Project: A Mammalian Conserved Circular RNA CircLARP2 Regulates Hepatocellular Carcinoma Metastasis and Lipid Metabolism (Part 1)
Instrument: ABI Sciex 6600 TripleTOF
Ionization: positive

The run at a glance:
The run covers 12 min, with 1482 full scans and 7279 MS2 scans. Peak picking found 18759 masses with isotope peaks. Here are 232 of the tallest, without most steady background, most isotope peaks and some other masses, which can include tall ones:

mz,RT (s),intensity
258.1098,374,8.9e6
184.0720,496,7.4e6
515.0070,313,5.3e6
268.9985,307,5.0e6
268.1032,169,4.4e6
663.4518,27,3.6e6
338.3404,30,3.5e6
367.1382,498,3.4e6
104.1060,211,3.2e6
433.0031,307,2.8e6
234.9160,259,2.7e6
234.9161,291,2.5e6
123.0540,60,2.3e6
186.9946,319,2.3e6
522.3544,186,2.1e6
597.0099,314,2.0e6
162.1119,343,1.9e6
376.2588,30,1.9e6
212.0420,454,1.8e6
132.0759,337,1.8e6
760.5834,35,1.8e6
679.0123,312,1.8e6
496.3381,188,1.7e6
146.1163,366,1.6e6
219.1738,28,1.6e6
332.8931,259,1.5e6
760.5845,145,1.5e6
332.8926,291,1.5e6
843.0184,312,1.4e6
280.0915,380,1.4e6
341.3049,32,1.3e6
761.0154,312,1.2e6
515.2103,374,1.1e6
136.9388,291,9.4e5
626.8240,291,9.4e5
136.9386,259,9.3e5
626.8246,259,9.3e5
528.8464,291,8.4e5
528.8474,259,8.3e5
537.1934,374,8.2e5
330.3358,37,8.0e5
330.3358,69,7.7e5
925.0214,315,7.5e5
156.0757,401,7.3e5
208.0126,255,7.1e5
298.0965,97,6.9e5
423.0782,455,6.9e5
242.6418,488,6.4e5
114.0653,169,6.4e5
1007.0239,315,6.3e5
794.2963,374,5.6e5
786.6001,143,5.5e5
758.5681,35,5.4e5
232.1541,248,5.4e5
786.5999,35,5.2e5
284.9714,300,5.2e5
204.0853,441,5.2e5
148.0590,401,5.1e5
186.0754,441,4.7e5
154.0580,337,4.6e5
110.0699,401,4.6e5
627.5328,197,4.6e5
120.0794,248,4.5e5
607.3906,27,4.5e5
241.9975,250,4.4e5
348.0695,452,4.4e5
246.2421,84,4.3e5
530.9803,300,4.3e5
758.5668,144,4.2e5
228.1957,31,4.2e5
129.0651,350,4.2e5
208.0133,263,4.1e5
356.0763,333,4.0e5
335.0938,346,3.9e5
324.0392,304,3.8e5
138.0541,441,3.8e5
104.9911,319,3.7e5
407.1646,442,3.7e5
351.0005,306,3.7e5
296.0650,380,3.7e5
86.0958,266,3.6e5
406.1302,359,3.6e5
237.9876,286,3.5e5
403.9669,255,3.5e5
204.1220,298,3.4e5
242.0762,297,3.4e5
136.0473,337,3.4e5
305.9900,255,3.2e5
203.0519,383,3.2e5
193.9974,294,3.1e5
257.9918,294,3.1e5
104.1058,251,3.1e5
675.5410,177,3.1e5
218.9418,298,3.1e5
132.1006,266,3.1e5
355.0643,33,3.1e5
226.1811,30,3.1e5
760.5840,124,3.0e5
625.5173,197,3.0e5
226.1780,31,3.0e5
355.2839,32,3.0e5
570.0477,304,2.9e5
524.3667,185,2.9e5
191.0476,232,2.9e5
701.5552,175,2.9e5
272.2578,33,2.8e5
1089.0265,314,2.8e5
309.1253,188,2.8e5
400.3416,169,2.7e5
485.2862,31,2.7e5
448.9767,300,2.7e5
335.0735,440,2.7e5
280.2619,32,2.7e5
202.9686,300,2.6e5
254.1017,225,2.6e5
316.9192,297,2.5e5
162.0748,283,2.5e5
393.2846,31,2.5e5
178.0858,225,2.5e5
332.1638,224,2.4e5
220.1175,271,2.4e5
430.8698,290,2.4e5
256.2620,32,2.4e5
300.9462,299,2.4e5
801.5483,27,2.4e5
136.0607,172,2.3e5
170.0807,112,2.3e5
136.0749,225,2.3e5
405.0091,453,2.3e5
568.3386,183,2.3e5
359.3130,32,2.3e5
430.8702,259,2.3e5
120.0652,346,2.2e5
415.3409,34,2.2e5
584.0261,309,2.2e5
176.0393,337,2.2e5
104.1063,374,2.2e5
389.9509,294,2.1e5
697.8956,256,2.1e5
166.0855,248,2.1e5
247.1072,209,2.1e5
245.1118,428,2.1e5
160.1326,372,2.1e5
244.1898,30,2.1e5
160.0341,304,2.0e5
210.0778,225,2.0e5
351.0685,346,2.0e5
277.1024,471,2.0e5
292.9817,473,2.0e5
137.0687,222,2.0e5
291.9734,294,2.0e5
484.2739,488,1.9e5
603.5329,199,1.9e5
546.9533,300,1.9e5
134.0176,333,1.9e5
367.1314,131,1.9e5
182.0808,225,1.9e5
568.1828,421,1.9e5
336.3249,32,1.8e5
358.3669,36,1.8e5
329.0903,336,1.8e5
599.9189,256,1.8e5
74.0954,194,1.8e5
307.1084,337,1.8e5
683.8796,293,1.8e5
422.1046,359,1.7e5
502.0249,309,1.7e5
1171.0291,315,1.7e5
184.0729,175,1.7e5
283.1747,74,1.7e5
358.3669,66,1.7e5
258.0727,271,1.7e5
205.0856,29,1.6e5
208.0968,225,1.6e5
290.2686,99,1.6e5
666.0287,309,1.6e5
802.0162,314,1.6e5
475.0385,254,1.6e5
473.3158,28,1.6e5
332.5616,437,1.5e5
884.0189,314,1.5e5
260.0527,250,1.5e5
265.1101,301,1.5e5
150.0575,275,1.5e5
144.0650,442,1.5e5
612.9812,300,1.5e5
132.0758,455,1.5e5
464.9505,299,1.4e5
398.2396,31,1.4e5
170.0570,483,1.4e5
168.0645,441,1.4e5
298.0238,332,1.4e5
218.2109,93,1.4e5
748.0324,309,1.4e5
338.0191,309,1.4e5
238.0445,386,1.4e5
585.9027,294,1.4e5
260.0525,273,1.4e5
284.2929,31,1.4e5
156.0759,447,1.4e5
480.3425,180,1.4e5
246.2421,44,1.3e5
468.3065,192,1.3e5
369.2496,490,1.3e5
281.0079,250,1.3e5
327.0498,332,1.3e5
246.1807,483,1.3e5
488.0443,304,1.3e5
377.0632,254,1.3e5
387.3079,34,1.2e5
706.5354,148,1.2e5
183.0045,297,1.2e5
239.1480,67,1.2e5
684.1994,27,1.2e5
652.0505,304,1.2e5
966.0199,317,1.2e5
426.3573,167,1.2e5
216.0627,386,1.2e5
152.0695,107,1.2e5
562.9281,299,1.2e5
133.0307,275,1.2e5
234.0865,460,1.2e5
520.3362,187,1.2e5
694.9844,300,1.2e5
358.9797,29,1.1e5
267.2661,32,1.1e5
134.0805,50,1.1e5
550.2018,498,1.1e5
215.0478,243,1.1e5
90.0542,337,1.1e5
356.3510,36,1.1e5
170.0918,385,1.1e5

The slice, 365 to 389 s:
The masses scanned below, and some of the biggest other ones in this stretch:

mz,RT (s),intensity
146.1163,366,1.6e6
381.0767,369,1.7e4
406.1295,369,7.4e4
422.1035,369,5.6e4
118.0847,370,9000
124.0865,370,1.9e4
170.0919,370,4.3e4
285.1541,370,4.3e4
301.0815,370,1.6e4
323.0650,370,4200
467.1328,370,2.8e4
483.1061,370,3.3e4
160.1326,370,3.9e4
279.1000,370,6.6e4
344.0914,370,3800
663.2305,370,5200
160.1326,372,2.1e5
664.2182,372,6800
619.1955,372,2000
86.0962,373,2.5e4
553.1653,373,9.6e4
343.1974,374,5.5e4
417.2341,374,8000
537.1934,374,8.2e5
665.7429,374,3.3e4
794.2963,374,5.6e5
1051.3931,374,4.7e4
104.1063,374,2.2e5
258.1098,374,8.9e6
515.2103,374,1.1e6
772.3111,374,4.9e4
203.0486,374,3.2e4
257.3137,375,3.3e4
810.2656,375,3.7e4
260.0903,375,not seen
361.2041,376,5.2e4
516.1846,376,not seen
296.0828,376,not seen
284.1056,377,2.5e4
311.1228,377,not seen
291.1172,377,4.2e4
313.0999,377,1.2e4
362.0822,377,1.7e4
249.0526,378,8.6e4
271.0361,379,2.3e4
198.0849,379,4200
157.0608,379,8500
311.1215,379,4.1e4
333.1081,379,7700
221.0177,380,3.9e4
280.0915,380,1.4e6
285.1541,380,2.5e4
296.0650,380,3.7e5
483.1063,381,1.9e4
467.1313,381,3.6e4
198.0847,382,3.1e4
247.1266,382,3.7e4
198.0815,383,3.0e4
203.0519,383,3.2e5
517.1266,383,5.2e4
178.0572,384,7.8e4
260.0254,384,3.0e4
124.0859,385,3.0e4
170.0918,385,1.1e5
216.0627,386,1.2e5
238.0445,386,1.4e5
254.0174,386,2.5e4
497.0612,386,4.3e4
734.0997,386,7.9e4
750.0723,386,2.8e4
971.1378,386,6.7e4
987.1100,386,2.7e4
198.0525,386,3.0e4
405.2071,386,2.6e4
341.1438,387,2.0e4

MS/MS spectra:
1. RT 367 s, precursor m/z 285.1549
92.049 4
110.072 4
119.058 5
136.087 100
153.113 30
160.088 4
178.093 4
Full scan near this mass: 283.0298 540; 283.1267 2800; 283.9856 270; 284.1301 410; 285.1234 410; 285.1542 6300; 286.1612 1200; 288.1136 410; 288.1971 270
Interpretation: Mass differences fit C5H8O4 to 153.113. Ranked ion formulas (unconfirmed): C12H21N4O4+ 0.33. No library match.

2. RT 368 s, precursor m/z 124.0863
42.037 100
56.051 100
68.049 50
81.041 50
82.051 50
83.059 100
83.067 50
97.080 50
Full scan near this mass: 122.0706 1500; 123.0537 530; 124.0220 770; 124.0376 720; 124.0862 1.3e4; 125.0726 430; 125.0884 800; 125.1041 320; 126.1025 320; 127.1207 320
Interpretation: Composition C6H10N3+; not identified further. A better scan would help confirm this. Some main peaks are unassigned, so the spectrum may be mixed.

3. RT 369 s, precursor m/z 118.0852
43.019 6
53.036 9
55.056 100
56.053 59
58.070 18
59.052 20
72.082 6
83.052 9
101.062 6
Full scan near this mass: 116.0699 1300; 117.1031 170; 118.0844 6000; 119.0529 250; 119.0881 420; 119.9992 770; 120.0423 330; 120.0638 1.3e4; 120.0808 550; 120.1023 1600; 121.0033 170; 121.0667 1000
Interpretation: Composition C5H12NO2+; not identified further. A better scan would help confirm this. Some main peaks are unassigned, so the spectrum may be mixed.

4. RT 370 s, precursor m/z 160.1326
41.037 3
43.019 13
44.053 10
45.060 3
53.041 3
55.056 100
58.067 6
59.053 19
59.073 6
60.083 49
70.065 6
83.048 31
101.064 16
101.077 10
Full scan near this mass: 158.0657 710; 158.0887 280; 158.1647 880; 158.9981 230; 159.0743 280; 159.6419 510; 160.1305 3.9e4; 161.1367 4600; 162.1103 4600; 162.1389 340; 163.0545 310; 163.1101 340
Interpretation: Best ion formula, uncertain: C8H18NO2+. This spectrum alone may not be enough to confirm it. Some main peaks are unassigned, so the spectrum may be mixed.

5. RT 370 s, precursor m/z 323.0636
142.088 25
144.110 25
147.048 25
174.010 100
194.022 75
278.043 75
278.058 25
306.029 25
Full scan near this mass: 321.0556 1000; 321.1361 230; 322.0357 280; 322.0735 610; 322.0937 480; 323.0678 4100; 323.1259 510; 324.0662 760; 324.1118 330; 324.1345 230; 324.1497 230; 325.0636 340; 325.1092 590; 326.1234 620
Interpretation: Mass differences fit CH3NO to 278.043, C5H7NO3 to 194.022. Formula: undetermined. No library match.

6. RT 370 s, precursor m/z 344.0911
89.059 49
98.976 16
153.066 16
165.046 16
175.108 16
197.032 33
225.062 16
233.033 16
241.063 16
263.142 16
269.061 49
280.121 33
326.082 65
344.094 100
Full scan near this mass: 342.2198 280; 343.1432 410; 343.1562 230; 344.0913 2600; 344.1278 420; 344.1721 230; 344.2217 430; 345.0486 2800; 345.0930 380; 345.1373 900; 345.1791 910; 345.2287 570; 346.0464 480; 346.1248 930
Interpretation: Mass differences fit H2O to 326.082, C2H5NO2 to 269.061. Ranked ion formulas (unconfirmed): C13H18N3O6S+ 0.55. Top candidate: [M+H]+ of C13H17N3O6S. Under C13H18N3O6S+: peaks explained: 326.082 C13H16N3O5S+, 269.061 C11H13N2O4S+, 241.063 C10H13N2O3S+, 175.108 C7H15N2O3+, 153.066 C7H9N2O2+, 89.059 C4H9O2+. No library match.

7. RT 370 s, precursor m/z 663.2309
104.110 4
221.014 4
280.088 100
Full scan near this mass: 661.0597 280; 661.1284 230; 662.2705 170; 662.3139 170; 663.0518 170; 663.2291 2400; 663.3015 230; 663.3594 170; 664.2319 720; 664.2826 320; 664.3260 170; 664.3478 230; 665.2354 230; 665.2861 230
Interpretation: Ranked ion formulas (unconfirmed): C29H45O13P2+ 0.24. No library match.

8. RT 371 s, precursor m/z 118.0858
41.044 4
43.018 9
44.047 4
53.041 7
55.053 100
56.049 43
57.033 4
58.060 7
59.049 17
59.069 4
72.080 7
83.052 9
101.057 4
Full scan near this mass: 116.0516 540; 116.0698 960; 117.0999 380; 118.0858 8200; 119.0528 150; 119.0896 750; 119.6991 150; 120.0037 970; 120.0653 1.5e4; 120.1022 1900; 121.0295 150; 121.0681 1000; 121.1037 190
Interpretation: [M+H]+ of C5H11NO2. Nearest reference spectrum 5-aminopentanoate, NCCCCC(=O)O; the fit is partial, so an isomer is as likely.
Assigned peaks:
- 43.018 C2H3O+ (C3H9NO lost)
- 55.053 C4H7+ (CH5NO2 lost)
- 56.049 C3H6N+ (C2H6O2 lost)
- 57.033 C3H5O+ (C2H7NO lost)
- 59.049 C3H7O+ (C2H5NO lost)
- 72.080 C4H10N+ (CH2O2 lost)

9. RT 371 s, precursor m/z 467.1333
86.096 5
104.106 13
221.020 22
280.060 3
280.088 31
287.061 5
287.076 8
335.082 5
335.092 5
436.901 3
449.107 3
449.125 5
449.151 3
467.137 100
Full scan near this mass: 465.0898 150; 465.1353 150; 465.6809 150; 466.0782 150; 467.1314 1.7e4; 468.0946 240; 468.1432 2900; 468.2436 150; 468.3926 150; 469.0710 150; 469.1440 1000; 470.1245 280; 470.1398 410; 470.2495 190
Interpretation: Mass differences fit H2O to 449.125, C5H8O4 to 335.092. Small ions: 104.106 C5H14NO+, 86.096 C5H12N+. Possible markers: 104.106 (choline), 86.096 (leucine or isoleucine immonium). Ranked ion formulas (unconfirmed): C26H19N4O5+ 0.39. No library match.

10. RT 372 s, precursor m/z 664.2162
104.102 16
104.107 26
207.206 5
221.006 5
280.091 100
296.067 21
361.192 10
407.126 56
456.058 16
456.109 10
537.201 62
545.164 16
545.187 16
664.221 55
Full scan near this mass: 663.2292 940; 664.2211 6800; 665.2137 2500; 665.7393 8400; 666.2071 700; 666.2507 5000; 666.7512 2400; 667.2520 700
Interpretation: Small ions: 104.107 C5H14NO+. Possible markers: 104.107 (choline). Ranked ion formulas (unconfirmed): C31H39NO13P+ 0.26. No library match.

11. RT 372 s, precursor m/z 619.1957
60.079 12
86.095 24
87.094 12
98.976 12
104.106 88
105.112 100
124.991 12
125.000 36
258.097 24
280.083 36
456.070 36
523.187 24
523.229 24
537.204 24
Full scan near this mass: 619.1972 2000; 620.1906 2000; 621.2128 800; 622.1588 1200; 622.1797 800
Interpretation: Small ions: 105.112 C3H13N4+, 104.106 C5H14NO+, 86.095 C5H12N+. Possible markers: 104.106 (choline), 86.095 (leucine or isoleucine immonium). Formula: undetermined. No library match.

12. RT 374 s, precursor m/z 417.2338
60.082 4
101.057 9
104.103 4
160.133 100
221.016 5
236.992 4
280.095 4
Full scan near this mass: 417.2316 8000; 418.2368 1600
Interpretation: Ranked ion formulas (unconfirmed): C18H33N4O7+ 0.10. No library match.

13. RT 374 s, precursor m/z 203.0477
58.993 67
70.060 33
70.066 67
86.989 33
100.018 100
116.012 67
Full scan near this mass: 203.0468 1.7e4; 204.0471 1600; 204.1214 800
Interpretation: Composition C7H11N2O3S+; not identified further. (p = 0.96). Likely class: Carboxylic acids and derivatives. A better scan would help confirm this.
Assigned peaks:
- 70.066 C4H8N+
- 86.989 C3H3OS+
Structure candidates for C7H10N2O3S [M+H]+, most likely first:
- CC1=NC(C(=O)NCC(=O)O)CS1 (in silico) 0.17
- not listed 0.83

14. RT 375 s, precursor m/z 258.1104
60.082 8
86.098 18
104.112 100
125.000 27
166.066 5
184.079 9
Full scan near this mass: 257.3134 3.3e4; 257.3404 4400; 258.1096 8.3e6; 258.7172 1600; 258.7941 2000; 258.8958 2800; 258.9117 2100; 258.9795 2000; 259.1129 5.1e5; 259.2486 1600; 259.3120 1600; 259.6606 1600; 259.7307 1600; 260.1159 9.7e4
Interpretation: Neutral formula C8H20NO6P ([M+H]+); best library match Glycero-3-phosphocholine, SMILES C[N+](C)(C)CCOP(=O)([O-])OCC(O)CO.
Assigned peaks:
- 60.082 C3H10N+
- 86.098 C5H12N+
- 125.000 C2H6O4P+

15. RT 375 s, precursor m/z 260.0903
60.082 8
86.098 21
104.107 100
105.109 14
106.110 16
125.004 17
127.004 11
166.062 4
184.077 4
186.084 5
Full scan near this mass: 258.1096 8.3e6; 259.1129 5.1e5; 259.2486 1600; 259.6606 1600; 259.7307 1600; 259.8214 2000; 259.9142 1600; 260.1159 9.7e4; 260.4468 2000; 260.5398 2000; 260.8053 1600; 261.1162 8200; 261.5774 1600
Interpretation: Small ions: 104.107 C5H14NO+, 86.098 C5H12N+, 60.082 C3H10N+. Possible markers: 104.107 (choline), 86.098 (leucine or isoleucine immonium). Formula: undetermined. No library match.

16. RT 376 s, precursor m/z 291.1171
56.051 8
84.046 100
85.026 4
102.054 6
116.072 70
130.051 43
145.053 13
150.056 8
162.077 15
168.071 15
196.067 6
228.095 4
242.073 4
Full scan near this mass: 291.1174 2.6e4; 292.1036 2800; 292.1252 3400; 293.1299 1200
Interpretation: Composition C11H19N2O7+; not identified further. A better scan would help confirm this.

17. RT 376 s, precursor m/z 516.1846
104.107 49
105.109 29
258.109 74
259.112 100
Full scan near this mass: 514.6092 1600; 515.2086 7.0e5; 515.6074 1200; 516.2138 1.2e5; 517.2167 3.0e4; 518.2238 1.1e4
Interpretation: Small ions: 104.107 C5H14NO+. Possible markers: 104.107 (choline). Ranked ion formulas (unconfirmed): C26H30NO10+ 0.26. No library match.

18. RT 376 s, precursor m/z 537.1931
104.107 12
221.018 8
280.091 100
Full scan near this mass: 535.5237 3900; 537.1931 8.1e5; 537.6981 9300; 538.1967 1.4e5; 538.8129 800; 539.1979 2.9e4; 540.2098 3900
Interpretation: Elutes with scan 14, and the two masses fit one molecule, C8H20NO6P, as [M+H]+ there and [2M+Na]+ here. The ion is then C16H40N2NaO12P2+.
Assigned peaks:
- 104.107 C5H14NO+
- 280.091 C8H20NNaO6P+

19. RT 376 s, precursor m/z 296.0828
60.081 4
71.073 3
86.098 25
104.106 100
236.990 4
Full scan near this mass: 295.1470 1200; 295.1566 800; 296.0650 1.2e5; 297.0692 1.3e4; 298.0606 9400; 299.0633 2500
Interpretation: Small ions: 86.098 C5H12N+. Possible markers: 86.098 (leucine or isoleucine immonium). Ranked ion formulas (unconfirmed): C16H14N3OS+ 0.09. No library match.

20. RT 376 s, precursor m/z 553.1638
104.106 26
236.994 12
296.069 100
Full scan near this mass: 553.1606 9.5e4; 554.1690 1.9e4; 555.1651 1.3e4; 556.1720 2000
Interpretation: Elutes with scan 14, and together they fit one molecule, C8H20NO6P, as [M+H]+ there and [2M+K]+ here. So this ion is probably C16H40KN2O12P2+.
Assigned peaks:
- 104.106 C5H14NO+

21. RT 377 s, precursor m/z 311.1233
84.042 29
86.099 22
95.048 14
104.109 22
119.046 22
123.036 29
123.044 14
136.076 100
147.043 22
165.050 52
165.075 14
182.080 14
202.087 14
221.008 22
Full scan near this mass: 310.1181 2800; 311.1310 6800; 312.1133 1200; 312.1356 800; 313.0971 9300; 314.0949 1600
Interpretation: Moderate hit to Glutamyltyrosine, NC(CCC(O)=NC(Cc1ccc(O)cc1)C(=O)O)C(=O)O; C14H18N2O6 as [M+H]+. The formula is firmer than the structure.
Assigned peaks:
- 95.048 C6H7O+
- 119.046 C3H7N2O3+
- 123.044 C7H7O2+
- 136.076 C8H10NO+
- 147.043 C9H7O2+
- 165.050 C4H9N2O5+
- 182.080 C9H12NO3+
- 202.087 C12H12NO2+

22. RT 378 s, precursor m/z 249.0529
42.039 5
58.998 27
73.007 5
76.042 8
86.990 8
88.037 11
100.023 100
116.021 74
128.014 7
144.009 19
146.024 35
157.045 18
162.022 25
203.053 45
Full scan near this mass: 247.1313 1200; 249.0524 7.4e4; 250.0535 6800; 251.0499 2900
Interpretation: C8H13N2O5S+; most likely C8H12N2O5S as [M+H]+. No structure assigned. Some main peaks are unassigned, so the spectrum may be mixed.

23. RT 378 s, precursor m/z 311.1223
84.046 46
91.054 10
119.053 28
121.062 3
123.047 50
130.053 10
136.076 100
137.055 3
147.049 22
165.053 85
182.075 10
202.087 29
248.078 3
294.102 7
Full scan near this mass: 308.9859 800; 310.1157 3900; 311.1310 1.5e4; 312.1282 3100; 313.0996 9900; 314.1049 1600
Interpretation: Likely Glutamyltyrosine, NC(CCC(=O)NC(Cc1ccc(O)cc1)C(=O)O)C(=O)O (C14H18N2O6, [M+H]+). (p = 0.87).
Assigned peaks:
- 91.054 C7H7+ benzyl/tropylium
- 136.076 C8H10NO+ tyrosine immonium
- 165.053 C9H9O3+
- 202.087 C12H12NO2+
Structure candidates for C14H18N2O6 [M+H]+, most likely first:
- Glutamyltyrosine, NC(CCC(=O)NC(Cc1ccc(O)cc1)C(=O)O)C(=O)O 0.87
- not listed 0.13

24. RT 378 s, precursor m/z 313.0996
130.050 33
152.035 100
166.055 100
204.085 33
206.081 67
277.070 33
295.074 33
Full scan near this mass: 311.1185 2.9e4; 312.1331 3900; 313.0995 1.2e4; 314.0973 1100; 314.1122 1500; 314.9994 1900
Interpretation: Composition C11H18N2NaO7+; not identified further. Another ion of the same compound would help confirm this.

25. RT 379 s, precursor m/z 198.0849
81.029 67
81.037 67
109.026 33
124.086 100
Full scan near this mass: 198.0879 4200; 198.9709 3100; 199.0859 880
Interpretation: Likely Citrulline, NC(=O)NCCCC(N)C(=O)O (C6H13N3O3, [M+Na]+). Another ion of the same compound would help confirm this. (p = 0.81).
Assigned peaks:
- 109.026 C4H6NaO2+ (C2H7N3O lost)
- 124.086 C6H10N3+

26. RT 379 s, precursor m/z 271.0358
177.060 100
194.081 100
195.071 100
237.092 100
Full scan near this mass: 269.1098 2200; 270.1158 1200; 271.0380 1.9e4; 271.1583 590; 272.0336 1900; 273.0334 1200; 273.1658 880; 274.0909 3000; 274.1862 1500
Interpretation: Elutes with scan 22, and the two masses fit one molecule, C8H12N2O5S, as [M+H]+ there and [M+Na]+ here. So this ion is probably C8H12N2NaO5S+.

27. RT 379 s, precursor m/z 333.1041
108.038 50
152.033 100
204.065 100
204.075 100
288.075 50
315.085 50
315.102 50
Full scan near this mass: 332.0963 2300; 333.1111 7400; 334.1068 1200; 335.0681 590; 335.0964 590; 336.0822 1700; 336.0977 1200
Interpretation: Likely Glutamyltyrosine, NC(CCC(=O)NC(Cc1ccc(O)cc1)C(=O)O)C(=O)O (C14H18N2O6, [M+Na]+). Another ion of the same compound would help confirm this. (p = 0.83).
Assigned peaks:
- 152.033 C7H6NO3+
- 204.065 C11H10NO3+

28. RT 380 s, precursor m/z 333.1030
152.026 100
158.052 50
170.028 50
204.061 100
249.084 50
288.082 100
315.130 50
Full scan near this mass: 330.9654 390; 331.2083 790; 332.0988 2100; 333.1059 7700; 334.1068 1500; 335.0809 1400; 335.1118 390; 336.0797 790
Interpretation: Likely Glutamyltyrosine, NC(CCC(=O)NC(Cc1ccc(O)cc1)C(=O)O)C(=O)O (C14H18N2O6, [M+Na]+). Another ion of the same compound would help confirm this. (p = 0.82).
Assigned peaks:
- 249.084 C10H14N2NaO4+ (C4H4O2 lost)
- 288.082 C13H15NNaO5+ (CH3NO lost)

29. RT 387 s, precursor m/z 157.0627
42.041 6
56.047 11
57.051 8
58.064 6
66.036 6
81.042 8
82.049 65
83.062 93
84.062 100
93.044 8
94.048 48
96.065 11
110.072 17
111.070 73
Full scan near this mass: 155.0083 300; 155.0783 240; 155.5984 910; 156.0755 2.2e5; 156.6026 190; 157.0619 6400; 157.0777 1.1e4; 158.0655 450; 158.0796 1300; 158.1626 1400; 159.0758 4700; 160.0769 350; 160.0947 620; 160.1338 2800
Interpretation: Mass differences fit C2H2O3 to 83.062. Small ions: 83.062 C4H7N2+. Formula: undetermined. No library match. The spectrum may be mixed.

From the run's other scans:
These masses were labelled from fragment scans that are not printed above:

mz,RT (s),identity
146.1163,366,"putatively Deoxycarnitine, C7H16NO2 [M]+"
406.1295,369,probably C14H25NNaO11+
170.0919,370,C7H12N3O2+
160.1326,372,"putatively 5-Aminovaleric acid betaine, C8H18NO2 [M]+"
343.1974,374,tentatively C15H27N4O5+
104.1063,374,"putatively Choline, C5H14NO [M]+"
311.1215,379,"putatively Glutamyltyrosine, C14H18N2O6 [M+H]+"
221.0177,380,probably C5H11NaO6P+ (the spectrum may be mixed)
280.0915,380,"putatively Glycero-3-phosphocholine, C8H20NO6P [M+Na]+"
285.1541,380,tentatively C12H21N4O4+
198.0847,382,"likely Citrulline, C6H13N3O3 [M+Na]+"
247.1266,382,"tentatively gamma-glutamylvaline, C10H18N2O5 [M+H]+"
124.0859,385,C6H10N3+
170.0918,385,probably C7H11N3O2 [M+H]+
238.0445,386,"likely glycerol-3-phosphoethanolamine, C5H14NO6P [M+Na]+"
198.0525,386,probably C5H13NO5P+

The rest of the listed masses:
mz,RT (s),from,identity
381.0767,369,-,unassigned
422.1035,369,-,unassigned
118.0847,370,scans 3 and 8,"tentatively 5-aminopentanoate or an isomer, C5H11NO2 [M+H]+"
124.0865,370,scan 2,probably C6H10N3+ (the spectrum may be mixed)
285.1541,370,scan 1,unassigned
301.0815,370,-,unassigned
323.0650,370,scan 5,unassigned
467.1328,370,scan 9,unassigned
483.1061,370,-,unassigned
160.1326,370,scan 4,tentatively C8H18NO2+ (the spectrum may be mixed)
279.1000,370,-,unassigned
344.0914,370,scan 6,unassigned
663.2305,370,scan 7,unassigned
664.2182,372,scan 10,unassigned
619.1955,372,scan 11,unassigned
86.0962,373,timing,probably an in-source fragment of the molecule that gives 258.1098 (putatively Glycero-3-phosphocholine)
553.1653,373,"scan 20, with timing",probably [2M+K]+ of the molecule that gives 258.1098 (putatively Glycero-3-phosphocholine)
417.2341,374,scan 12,unassigned
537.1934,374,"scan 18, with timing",probably [2M+Na]+ of the molecule that gives 258.1098 (putatively Glycero-3-phosphocholine)
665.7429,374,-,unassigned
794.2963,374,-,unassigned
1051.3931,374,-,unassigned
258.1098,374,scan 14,"putatively Glycero-3-phosphocholine, C8H20NO6P [M+H]+"
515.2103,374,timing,probably [2M+H]+ of the molecule that gives 258.1098 (putatively Glycero-3-phosphocholine)
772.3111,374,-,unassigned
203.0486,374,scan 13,probably C7H11N2O3S+
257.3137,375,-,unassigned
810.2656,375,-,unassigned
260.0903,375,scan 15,unassigned
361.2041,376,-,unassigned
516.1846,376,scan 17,unassigned
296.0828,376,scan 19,unassigned
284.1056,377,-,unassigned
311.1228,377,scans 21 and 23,"likely Glutamyltyrosine, C14H18N2O6 [M+H]+ (not in the survey scan, so doubtful)"
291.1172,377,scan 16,probably C11H19N2O7+
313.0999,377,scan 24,probably C11H18N2NaO7+
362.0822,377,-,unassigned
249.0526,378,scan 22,probably C8H12N2O5S [M+H]+ (the spectrum may be mixed)
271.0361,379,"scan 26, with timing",probably [M+Na]+ of the molecule that gives 249.0526 (C8H12N2O5S)
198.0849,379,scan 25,"likely Citrulline, C6H13N3O3 [M+Na]+"
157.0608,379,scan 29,unassigned
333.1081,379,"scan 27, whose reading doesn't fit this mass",unassigned
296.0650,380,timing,probably [M+K]+ of the molecule that gives 280.0915 (putatively Glycero-3-phosphocholine)
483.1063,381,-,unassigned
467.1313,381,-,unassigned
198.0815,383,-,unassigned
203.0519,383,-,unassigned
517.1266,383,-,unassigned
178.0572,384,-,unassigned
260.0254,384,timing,probably [M+2Na-H]+ of the molecule that gives 238.0445 (likely glycerol-3-phosphoethanolamine)
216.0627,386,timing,probably [M+H]+ of the molecule that gives 238.0445 (likely glycerol-3-phosphoethanolamine)
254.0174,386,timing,probably [M+K]+ of the molecule that gives 238.0445 (likely glycerol-3-phosphoethanolamine)
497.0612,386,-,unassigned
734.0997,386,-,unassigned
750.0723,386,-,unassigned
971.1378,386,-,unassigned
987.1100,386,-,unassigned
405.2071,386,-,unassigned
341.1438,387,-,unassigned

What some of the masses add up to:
- At 374 s, 5 masses probably come from one molecule, putatively Glycero-3-phosphocholine (C8H20NO6P): 258.1098 [M+H]+, 515.2103 [2M+H]+, 537.1934 [2M+Na]+, 553.1653 [2M+K]+ and 86.0962 fragment.
- At 378 s, 2 masses probably come from one molecule, C8H12N2O5S: 249.0526 [M+H]+ and 271.0361 [M+Na]+.
- At 380 s, 2 masses probably come from one molecule, putatively Glycero-3-phosphocholine (C8H20NO6P): 280.0915 [M+Na]+ and 296.0650 [M+K]+.
- At 386 s, 4 masses probably come from one molecule, likely glycerol-3-phosphoethanolamine (C5H14NO6P): 238.0445 [M+Na]+, 216.0627 [M+H]+, 254.0174 [M+K]+ and 260.0254 [M+2Na-H]+.